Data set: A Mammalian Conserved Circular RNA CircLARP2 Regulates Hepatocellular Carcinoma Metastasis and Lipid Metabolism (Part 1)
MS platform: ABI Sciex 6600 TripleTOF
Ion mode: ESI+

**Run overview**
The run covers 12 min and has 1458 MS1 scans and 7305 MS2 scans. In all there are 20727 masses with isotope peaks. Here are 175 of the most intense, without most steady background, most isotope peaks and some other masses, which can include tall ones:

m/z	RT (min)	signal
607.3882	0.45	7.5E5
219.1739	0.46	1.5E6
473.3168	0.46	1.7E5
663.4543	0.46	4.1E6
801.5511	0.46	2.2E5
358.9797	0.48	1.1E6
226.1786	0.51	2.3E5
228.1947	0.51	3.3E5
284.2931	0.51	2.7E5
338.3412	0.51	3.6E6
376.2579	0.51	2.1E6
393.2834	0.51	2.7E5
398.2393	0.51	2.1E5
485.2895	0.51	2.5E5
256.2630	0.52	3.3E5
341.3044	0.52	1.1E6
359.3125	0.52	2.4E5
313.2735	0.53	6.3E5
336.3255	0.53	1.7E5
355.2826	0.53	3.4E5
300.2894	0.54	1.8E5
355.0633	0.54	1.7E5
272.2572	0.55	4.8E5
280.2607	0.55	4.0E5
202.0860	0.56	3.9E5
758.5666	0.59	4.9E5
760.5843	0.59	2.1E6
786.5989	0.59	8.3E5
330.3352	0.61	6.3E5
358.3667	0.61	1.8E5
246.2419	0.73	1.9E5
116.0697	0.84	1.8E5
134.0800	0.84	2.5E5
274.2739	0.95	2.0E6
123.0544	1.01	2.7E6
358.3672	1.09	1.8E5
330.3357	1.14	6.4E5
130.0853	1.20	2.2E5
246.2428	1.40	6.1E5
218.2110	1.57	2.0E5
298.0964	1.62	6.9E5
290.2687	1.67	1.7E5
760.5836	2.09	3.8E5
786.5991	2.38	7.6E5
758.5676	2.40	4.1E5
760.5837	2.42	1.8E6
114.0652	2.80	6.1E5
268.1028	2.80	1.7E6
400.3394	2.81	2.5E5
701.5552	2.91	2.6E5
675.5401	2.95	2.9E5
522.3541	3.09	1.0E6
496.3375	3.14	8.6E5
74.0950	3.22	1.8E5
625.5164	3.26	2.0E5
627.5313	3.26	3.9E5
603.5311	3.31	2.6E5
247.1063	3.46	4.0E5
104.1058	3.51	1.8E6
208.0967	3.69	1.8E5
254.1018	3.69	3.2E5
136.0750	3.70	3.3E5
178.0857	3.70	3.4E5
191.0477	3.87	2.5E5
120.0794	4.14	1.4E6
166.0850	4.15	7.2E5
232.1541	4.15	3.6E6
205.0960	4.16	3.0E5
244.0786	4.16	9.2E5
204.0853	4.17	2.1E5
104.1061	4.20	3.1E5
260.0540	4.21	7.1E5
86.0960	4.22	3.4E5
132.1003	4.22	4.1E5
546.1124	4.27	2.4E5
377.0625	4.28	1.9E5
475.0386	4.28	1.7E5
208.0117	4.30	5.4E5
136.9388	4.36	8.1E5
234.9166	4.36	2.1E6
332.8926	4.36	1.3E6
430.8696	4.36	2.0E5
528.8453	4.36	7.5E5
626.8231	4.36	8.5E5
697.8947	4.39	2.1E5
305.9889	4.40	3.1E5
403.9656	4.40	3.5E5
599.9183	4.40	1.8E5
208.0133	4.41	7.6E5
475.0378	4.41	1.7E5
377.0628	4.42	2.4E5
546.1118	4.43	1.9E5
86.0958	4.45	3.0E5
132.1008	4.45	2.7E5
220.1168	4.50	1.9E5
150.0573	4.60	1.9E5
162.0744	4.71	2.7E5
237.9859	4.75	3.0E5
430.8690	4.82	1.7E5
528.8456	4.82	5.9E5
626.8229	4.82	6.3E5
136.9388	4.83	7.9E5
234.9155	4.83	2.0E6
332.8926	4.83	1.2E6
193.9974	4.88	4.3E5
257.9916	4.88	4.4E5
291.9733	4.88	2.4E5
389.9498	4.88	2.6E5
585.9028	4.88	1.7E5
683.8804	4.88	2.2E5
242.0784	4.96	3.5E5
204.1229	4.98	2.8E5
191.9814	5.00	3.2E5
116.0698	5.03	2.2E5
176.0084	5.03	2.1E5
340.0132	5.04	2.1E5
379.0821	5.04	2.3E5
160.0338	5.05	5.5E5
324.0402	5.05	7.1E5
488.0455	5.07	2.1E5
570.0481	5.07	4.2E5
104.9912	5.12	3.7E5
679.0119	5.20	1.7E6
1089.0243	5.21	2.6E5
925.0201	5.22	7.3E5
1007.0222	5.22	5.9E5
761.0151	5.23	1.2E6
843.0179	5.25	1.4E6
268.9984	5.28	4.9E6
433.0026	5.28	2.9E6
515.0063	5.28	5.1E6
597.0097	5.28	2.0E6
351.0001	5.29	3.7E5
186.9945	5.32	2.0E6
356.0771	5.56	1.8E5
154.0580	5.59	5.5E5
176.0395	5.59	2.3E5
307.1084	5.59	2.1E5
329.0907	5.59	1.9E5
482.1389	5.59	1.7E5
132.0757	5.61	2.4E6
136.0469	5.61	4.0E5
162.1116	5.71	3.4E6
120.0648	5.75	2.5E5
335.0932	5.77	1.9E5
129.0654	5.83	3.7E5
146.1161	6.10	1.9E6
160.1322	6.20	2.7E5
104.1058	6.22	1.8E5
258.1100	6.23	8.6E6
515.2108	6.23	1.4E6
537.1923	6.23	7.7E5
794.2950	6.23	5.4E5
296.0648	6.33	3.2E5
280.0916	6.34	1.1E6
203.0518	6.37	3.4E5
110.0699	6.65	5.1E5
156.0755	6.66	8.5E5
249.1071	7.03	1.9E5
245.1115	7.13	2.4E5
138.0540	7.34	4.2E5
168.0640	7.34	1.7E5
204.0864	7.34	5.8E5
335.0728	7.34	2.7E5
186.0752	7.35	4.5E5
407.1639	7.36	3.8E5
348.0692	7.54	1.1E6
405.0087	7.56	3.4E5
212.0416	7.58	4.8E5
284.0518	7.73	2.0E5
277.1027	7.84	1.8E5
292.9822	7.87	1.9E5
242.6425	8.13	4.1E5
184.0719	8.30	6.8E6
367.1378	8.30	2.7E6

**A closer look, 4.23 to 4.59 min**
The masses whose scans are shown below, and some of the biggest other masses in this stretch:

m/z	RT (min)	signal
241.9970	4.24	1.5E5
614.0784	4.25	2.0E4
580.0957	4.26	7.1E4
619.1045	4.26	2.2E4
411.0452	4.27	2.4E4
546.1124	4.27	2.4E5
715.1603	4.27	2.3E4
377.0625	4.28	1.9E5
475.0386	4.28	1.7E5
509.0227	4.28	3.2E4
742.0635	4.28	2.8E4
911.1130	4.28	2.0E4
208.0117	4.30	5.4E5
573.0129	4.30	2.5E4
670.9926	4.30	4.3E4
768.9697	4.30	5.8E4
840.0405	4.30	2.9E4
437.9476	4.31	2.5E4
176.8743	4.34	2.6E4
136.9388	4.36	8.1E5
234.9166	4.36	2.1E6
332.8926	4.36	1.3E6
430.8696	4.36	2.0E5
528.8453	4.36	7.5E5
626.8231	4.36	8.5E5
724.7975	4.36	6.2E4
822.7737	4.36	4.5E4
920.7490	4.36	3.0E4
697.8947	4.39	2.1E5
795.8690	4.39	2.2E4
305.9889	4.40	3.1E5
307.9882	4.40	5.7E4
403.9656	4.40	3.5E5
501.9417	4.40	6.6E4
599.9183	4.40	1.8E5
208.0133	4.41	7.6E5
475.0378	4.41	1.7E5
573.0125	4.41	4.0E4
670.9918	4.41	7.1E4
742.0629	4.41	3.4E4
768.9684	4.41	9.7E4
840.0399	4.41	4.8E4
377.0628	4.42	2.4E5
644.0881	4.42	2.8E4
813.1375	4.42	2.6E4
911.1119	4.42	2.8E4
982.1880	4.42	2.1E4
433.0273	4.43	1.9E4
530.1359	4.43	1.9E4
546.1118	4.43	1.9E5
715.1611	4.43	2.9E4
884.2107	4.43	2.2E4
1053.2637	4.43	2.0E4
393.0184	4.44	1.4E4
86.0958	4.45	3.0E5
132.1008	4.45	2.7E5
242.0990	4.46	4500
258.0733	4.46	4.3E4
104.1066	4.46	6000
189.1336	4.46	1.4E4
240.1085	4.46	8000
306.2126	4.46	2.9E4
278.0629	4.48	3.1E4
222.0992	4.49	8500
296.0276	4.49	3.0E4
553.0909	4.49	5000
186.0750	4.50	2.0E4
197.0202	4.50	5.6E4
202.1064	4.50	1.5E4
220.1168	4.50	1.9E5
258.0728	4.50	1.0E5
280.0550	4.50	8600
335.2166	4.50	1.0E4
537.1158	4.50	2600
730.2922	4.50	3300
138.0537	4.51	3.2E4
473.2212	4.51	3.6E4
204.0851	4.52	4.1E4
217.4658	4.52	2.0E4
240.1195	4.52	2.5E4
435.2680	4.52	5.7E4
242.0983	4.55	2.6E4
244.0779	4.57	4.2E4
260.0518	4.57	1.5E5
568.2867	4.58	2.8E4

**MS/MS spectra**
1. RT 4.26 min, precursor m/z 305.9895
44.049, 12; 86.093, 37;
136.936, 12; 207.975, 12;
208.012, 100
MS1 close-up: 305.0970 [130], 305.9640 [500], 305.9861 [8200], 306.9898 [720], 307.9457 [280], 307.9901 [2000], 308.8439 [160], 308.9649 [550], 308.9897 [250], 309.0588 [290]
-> Tentative composition C7H11NNaO7P2+.
Peaks:
- 44.049: C2H6N+
- 208.012: C7H8NNaO3P+
Possible structures for C7H11NO7P2 [M+Na]+ (probability):
- Risedronate, O=P(O)(O)C(O)(Cc1cccnc1)P(=O)(O)O, p=34%
- other, p=66%

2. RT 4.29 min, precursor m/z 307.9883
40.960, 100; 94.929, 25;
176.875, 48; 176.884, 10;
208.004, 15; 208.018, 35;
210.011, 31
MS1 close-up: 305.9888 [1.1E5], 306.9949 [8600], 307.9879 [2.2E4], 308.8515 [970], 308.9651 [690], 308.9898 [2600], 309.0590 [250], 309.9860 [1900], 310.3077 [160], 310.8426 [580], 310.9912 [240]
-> Likely inorganic or metal-containing ion.

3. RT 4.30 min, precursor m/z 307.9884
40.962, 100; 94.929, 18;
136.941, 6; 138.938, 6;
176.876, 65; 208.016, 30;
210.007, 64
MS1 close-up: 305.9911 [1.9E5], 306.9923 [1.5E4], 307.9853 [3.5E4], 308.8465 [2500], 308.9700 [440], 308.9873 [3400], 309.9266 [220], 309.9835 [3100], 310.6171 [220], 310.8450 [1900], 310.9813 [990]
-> Likely inorganic or metal-containing ion.

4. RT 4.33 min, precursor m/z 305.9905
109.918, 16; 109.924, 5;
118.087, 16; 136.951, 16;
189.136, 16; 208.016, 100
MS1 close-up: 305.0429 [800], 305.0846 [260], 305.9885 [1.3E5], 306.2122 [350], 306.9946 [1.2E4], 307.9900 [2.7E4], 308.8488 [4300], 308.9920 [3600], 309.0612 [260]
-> Tentative composition C7H11NNaO7P2+. This scan alone may not settle the call. Much of the strong signal is not assigned to this ion.

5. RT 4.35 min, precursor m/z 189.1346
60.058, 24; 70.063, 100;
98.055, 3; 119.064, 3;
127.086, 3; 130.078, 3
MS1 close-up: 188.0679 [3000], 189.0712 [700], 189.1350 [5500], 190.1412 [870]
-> Tentative composition C7H17N4O2+. The call may need more than this one scan. Much of the strong signal is not assigned to this ion.

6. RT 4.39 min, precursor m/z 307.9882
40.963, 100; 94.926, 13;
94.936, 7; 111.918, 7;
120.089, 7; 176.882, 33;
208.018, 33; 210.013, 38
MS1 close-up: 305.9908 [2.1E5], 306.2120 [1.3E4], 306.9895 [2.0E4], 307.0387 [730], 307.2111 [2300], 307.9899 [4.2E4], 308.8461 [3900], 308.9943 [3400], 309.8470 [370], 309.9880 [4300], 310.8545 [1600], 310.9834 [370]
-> Likely inorganic or metal-containing ion.

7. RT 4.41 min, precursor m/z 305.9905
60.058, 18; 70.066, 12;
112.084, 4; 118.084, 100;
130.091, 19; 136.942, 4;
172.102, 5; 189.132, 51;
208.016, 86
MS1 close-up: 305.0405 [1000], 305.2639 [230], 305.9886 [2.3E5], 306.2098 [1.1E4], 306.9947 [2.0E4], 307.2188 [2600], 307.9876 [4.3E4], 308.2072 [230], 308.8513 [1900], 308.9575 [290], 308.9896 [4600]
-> Tentative composition C7H11NNaO7P2+. This scan alone may not settle the call. Much of the strong signal is not assigned to this ion.

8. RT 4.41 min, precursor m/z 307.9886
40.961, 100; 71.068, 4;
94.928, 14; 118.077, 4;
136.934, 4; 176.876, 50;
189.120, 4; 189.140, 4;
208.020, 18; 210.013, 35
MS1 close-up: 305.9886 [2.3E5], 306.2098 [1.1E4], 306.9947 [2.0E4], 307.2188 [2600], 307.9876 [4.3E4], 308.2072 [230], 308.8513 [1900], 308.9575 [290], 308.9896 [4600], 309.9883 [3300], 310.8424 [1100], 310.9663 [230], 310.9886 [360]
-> Likely inorganic or metal-containing ion. This scan alone may not settle the call.

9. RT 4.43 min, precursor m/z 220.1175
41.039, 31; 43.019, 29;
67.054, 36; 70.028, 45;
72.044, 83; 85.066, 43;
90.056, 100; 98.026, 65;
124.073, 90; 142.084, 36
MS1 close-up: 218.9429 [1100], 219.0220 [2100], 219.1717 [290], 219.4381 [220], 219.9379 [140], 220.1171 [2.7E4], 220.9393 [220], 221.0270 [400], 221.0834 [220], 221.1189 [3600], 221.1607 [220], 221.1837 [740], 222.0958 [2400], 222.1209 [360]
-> [M+H]+, C9H17NO5, CC(C)(CO)C(O)C(=O)NCCC(=O)O, pantothenic acid [level 2] A positional isomer or stereoisomer could give the same spectrum. Class: Organic oxygen compounds / Organooxygen compounds.
Peaks:
- 41.039: C3H5+
- 43.019: C2H3O+
- 67.054: C5H7+
- 70.028: C3H4NO+
- 72.044: C3H6NO+
- 90.056: C3H8NO2+

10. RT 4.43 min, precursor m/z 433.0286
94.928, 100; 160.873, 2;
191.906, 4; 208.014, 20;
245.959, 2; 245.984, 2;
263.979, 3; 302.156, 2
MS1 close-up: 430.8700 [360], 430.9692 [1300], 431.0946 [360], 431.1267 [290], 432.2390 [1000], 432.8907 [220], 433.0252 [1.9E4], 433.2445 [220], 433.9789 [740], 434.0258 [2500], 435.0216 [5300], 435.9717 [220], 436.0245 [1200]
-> Likely inorganic or metal-containing ion.

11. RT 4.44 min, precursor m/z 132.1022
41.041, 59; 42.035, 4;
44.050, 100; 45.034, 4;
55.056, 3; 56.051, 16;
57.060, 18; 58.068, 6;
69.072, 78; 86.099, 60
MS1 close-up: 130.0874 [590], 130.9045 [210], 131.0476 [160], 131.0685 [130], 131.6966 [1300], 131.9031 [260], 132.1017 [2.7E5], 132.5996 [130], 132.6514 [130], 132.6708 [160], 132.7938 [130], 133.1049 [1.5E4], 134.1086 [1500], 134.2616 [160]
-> Ion formula C6H14NO2+; adduct and structure open. This scan alone may not settle the call.

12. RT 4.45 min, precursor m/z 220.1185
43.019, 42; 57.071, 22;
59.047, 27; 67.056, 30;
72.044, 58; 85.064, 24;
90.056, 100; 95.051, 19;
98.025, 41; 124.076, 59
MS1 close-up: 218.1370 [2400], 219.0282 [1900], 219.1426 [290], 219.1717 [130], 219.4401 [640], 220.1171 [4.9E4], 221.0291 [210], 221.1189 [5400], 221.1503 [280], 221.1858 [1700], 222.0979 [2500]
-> Level 2: pantothenic acid | C9H17NO5 | [M+H]+ | CC(C)(CO)C(O)C(=O)NCCC(=O)O. Compound class: Organic oxygen compounds > Organooxygen compounds.
Peaks:
- 43.019: C2H3O+
- 57.071: C4H9+
- 72.044: C3H6NO+
- 85.064: C5H9O+
- 90.056: C3H8NO2+
- 98.025: C4H4NO2+
- 124.076: C7H10NO+

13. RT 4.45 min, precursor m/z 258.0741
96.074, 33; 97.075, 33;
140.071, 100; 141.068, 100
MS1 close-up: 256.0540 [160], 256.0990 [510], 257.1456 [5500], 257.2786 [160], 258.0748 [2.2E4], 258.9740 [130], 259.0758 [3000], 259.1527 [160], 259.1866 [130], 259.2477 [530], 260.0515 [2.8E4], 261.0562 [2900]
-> Elutes with scan 9, and together they fit one molecule, C9H17NO5, as [M+H]+ there and [M+K]+ here. [M+K]+ of C9H17NO5; best candidate, uncertain: pantothenic acid, CC(C)(CO)C(O)C(=O)NCCC(=O)O. Another ion of the same compound would help confirm this.
Peaks:
- 140.071: C7H10NO2+
- 141.068: C6H14KO+

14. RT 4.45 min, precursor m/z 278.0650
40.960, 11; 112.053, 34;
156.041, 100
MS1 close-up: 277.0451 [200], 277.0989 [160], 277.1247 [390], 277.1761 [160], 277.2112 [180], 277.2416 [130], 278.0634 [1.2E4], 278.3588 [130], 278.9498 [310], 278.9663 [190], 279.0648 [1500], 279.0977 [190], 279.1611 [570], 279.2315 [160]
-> [M+K]+ of C9H13N5O3; a weak lead is Dihydrobiopterin, CC(O)C(O)C1=Nc2c([nH]c(N)nc2=O)NC1 or something close to it. Another ion of the same compound would help confirm this.

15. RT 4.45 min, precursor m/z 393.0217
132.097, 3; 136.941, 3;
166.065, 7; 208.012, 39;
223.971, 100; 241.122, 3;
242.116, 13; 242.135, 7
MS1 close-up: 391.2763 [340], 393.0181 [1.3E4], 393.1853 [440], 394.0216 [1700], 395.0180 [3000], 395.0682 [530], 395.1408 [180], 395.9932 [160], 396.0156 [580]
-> Likely inorganic or metal-containing ion.

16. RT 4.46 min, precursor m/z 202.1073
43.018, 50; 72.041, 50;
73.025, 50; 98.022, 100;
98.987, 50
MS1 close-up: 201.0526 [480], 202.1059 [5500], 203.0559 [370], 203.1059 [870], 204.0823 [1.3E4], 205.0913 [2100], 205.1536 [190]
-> Tentative composition C9H16NO4+. Much of the strong signal is not assigned to this ion.

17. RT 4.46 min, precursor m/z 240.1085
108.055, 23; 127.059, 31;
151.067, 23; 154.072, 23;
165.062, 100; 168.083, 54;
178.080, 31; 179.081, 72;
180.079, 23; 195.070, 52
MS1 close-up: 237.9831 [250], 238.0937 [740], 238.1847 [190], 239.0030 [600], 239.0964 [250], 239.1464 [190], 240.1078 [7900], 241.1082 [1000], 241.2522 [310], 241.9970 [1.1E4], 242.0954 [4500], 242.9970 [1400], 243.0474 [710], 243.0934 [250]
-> Comes out with scan 14, and together they fit one molecule, C9H13N5O3, as [M+K]+ there and [M+H]+ here. The ion is then C9H14N5O3+.

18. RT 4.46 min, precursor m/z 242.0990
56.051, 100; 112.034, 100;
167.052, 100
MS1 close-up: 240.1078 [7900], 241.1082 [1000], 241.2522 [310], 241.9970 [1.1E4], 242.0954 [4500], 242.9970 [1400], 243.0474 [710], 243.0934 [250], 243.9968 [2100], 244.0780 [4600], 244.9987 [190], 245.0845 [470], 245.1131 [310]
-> Tentative composition C9H17NNaO5+. This scan alone may not settle the call. Much of the strong signal is not assigned to this ion.

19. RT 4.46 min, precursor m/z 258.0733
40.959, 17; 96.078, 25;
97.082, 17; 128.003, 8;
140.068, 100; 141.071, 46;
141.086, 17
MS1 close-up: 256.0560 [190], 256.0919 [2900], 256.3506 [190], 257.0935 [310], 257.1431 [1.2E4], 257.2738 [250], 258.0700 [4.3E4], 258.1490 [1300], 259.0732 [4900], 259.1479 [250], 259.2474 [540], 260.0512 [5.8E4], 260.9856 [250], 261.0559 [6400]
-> Ion formula C9H17KNO5+; adduct and structure open. Another ion of the same compound would help confirm this. Much of the strong signal is not assigned to this ion.

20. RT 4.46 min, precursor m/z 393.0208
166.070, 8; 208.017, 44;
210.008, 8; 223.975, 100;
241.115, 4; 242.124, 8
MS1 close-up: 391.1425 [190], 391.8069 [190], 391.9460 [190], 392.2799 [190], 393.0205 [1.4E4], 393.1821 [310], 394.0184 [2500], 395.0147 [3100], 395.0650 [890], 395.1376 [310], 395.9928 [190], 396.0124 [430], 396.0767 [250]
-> Likely inorganic or metal-containing ion.

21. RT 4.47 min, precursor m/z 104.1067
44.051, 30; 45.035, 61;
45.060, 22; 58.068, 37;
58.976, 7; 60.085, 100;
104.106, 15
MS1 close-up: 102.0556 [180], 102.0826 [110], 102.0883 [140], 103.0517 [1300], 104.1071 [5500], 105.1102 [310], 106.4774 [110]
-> Ion formula C5H14NO+; adduct and structure open. Another ion of the same compound would help confirm this. Much of the strong signal is not assigned to this ion.

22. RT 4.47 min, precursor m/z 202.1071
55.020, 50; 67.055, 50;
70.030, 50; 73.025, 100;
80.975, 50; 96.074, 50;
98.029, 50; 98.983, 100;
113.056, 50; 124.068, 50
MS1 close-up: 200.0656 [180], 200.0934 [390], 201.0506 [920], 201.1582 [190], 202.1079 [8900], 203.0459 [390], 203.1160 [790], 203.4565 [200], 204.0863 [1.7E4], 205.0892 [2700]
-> Tentative composition C9H16NO4+. This scan alone may not settle the call. Much of the strong signal is not assigned to this ion.

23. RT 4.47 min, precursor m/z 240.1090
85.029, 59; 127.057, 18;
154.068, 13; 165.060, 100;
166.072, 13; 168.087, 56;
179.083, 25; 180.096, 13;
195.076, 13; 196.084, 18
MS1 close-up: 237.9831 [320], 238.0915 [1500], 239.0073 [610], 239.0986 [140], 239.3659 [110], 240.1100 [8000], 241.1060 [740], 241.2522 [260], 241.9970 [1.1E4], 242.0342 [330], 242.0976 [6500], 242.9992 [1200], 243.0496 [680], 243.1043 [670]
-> Appears at about the same time as scan 14, and the two masses fit one molecule, C9H13N5O3, as [M+K]+ there and [M+H]+ here. So this ion is probably C9H14N5O3+.

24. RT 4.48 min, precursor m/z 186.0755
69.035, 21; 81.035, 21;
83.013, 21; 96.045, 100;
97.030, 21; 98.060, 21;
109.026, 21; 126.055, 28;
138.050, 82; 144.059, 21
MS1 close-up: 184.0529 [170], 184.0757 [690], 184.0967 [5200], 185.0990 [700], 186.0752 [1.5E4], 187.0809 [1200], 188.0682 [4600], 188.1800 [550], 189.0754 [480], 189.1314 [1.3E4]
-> Ion formula C8H12NO4+; adduct and structure open. This scan alone may not settle the call.

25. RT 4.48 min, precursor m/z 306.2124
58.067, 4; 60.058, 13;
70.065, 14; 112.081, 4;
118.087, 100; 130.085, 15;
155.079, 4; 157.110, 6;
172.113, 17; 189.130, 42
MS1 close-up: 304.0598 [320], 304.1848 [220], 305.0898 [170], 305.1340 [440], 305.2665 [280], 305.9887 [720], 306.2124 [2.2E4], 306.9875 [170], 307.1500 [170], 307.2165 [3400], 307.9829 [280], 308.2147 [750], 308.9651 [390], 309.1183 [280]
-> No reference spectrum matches. No formula scored well. Fragments with one fitting formula: 118.087 C5H12NO2+, 70.065 C4H8N+.

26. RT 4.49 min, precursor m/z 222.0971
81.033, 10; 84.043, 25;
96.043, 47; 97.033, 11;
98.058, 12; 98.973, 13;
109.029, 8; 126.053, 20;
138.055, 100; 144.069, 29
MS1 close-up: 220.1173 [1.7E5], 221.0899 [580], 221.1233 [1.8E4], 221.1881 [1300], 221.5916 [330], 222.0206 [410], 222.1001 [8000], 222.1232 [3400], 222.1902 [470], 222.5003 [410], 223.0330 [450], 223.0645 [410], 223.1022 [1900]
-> Ion formula C8H16NO6+; adduct and structure open. Class: Organooxygen compounds. This scan alone may not settle the call.
Peaks:
- 81.033: C5H5O+
- 84.043: C4H6NO+
- 109.029: C6H5O2+
- 126.053: C6H8NO2+
- 138.055: C7H8NO2+

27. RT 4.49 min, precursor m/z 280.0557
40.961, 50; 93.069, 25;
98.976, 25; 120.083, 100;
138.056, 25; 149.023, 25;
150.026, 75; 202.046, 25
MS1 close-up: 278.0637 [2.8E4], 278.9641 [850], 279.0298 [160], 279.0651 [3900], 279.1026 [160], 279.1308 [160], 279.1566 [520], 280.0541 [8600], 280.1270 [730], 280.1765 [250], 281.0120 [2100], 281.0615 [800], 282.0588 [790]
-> Tentative composition C9H16KNNaO5+. Another ion of the same compound would help confirm this. Much of the strong signal is not assigned to this ion.

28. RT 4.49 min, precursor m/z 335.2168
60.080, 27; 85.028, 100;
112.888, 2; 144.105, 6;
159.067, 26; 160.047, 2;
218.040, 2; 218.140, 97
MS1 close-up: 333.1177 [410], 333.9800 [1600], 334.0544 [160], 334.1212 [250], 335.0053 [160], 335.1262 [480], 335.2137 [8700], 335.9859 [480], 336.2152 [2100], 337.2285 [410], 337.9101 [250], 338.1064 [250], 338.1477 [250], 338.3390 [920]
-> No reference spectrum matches. Formula candidates: C15H31N2O6+, score 0.52. The first would be C15H30N2O6 as [M+H]+. Assuming C15H31N2O6+: fragment formulas: 218.140 C10H20NO4+, 85.028 C4H5O2+, 60.080 C3H10N+.

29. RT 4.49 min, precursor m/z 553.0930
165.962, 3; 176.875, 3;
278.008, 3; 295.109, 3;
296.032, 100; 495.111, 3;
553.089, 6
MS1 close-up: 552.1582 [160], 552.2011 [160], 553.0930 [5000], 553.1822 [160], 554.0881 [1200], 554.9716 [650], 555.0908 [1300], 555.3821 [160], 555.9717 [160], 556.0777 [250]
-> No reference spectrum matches. Formula candidates: C14H27N4O15P2+, score 0.36.

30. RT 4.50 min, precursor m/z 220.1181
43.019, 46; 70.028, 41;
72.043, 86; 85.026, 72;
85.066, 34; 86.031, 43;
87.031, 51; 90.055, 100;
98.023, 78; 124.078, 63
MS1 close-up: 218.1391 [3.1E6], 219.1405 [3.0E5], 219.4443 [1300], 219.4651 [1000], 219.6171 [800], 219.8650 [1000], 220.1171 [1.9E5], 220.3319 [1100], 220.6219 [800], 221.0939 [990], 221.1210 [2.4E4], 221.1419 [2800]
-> Putatively pantothenic acid (C9H17NO5, [M+H]+): CC(C)(CO)C(O)C(=O)NCCC(=O)O Regioisomers cannot be ruled out by MS2. Class: Organic oxygen compounds / Organooxygen compounds.
Peaks:
- 43.019: C2H3O+
- 70.028: C3H4NO+
- 90.055: C3H8NO2+
- 98.023: C4H4NO2+

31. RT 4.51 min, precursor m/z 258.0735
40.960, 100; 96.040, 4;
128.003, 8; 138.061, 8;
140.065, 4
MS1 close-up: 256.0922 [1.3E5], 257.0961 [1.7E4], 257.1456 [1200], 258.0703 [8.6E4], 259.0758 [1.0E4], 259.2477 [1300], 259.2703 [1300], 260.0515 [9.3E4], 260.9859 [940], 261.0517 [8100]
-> Elutes with scan 9, and together they fit one molecule, C9H17NO5, as [M+H]+ there and [M+K]+ here. So this ion is probably C9H17KNO5+.

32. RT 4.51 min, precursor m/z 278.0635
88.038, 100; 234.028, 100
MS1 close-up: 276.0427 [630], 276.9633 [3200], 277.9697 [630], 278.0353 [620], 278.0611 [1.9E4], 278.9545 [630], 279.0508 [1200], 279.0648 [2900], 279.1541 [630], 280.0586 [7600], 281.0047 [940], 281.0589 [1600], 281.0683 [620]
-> [M+K]+ of C9H13N5O3; a weak lead is Dihydrobiopterin, CC(O)C(O)C1=Nc2c([nH]c(N)nc2=O)NC1 or something close to it. Another ion of the same compound would help confirm this.
Peaks:
- 234.028: C8H9KN3O3+

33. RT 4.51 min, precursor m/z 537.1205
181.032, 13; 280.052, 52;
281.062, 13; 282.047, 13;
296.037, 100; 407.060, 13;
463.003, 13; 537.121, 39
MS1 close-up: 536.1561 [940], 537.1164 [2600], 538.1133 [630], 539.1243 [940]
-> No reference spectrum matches. Formula candidates: C22H26NaO14+, score 0.44.

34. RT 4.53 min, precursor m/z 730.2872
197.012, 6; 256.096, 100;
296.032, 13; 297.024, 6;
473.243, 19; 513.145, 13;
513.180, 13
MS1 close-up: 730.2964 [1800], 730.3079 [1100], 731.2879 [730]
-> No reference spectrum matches. Formula candidates: C37H48NO12S+, score 0.17.

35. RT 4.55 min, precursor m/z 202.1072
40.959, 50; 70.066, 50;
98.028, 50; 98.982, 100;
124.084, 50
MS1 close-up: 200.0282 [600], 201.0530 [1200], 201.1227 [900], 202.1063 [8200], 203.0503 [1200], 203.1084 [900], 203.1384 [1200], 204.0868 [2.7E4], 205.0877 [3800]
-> Tentative composition C9H16NO4+. This scan alone may not settle the call. Much of the strong signal is not assigned to this ion.

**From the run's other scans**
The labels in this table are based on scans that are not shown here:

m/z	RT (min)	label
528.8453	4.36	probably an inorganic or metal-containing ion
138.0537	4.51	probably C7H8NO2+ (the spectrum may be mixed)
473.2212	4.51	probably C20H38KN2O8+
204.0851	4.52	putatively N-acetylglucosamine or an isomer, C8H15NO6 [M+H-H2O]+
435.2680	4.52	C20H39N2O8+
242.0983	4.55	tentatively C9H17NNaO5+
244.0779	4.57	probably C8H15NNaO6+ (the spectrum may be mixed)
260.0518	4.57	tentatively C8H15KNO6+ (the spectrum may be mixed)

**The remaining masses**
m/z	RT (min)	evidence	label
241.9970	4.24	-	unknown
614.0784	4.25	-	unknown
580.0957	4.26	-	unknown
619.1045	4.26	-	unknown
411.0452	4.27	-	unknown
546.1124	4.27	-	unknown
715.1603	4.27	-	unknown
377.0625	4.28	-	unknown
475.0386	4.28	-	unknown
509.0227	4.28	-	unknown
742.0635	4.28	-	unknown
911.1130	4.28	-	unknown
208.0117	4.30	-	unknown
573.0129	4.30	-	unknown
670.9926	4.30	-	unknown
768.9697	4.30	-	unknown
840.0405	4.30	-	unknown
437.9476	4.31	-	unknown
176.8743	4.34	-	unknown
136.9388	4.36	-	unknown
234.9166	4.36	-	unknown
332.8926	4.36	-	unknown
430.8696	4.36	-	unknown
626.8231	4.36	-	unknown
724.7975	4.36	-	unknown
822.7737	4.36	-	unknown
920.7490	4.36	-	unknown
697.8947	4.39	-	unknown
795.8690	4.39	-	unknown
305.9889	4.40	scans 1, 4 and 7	tentatively C7H11NNaO7P2+
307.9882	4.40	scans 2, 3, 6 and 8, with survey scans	probably an isotope peak of 305.9889
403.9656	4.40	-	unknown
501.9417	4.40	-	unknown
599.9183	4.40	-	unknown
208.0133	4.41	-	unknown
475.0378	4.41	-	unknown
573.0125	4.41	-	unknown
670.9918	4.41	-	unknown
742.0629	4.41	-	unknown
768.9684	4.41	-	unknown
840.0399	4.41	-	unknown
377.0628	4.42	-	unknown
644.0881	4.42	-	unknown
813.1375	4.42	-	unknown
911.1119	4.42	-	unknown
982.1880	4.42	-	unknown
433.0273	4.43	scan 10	probably an inorganic or metal-containing ion
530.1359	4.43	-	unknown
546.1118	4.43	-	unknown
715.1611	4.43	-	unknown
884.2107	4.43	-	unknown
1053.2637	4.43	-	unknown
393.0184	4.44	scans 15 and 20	probably an inorganic or metal-containing ion
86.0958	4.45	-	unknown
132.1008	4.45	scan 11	probably C6H14NO2+
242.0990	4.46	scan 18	tentatively C9H17NNaO5+ (the spectrum may be mixed)
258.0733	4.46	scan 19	probably C9H17KNO5+ (the spectrum may be mixed)
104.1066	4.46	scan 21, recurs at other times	probably C5H14NO+ (the spectrum may be mixed) (perhaps background, or a peak's tail)
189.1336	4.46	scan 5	tentatively C7H17N4O2+ (the spectrum may be mixed)
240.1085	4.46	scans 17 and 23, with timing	probably [M+H]+ of the molecule that gives 278.0629 (tentatively Dihydrobiopterin or an isomer)
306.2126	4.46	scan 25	unknown
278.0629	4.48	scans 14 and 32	tentatively Dihydrobiopterin or an isomer, C9H13N5O3 [M+K]+
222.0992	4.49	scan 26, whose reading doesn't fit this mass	unknown
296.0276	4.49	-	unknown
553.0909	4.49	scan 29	unknown
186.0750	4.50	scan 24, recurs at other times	probably C8H12NO4+ (perhaps background, or a peak's tail)
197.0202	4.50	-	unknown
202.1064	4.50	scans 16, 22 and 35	tentatively C9H16NO4+ (the spectrum may be mixed)
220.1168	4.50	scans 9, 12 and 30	putatively pantothenic acid, C9H17NO5 [M+H]+
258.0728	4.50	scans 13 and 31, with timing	probably [M+K]+ of the molecule that gives 220.1168 (putatively pantothenic acid)
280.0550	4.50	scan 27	tentatively C9H16KNNaO5+ (the spectrum may be mixed)
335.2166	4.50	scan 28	unknown
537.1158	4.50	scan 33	unknown
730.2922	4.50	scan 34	unknown
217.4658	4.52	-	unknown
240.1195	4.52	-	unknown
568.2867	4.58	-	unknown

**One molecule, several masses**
- At 4.48 min, 2 masses probably come from one molecule, tentatively Dihydrobiopterin or an isomer (C9H13N5O3): 278.0629 [M+K]+ and 240.1085 [M+H]+.
- At 4.50 min, 2 masses probably come from one molecule, putatively pantothenic acid (C9H17NO5): 220.1168 [M+H]+ and 258.0728 [M+K]+.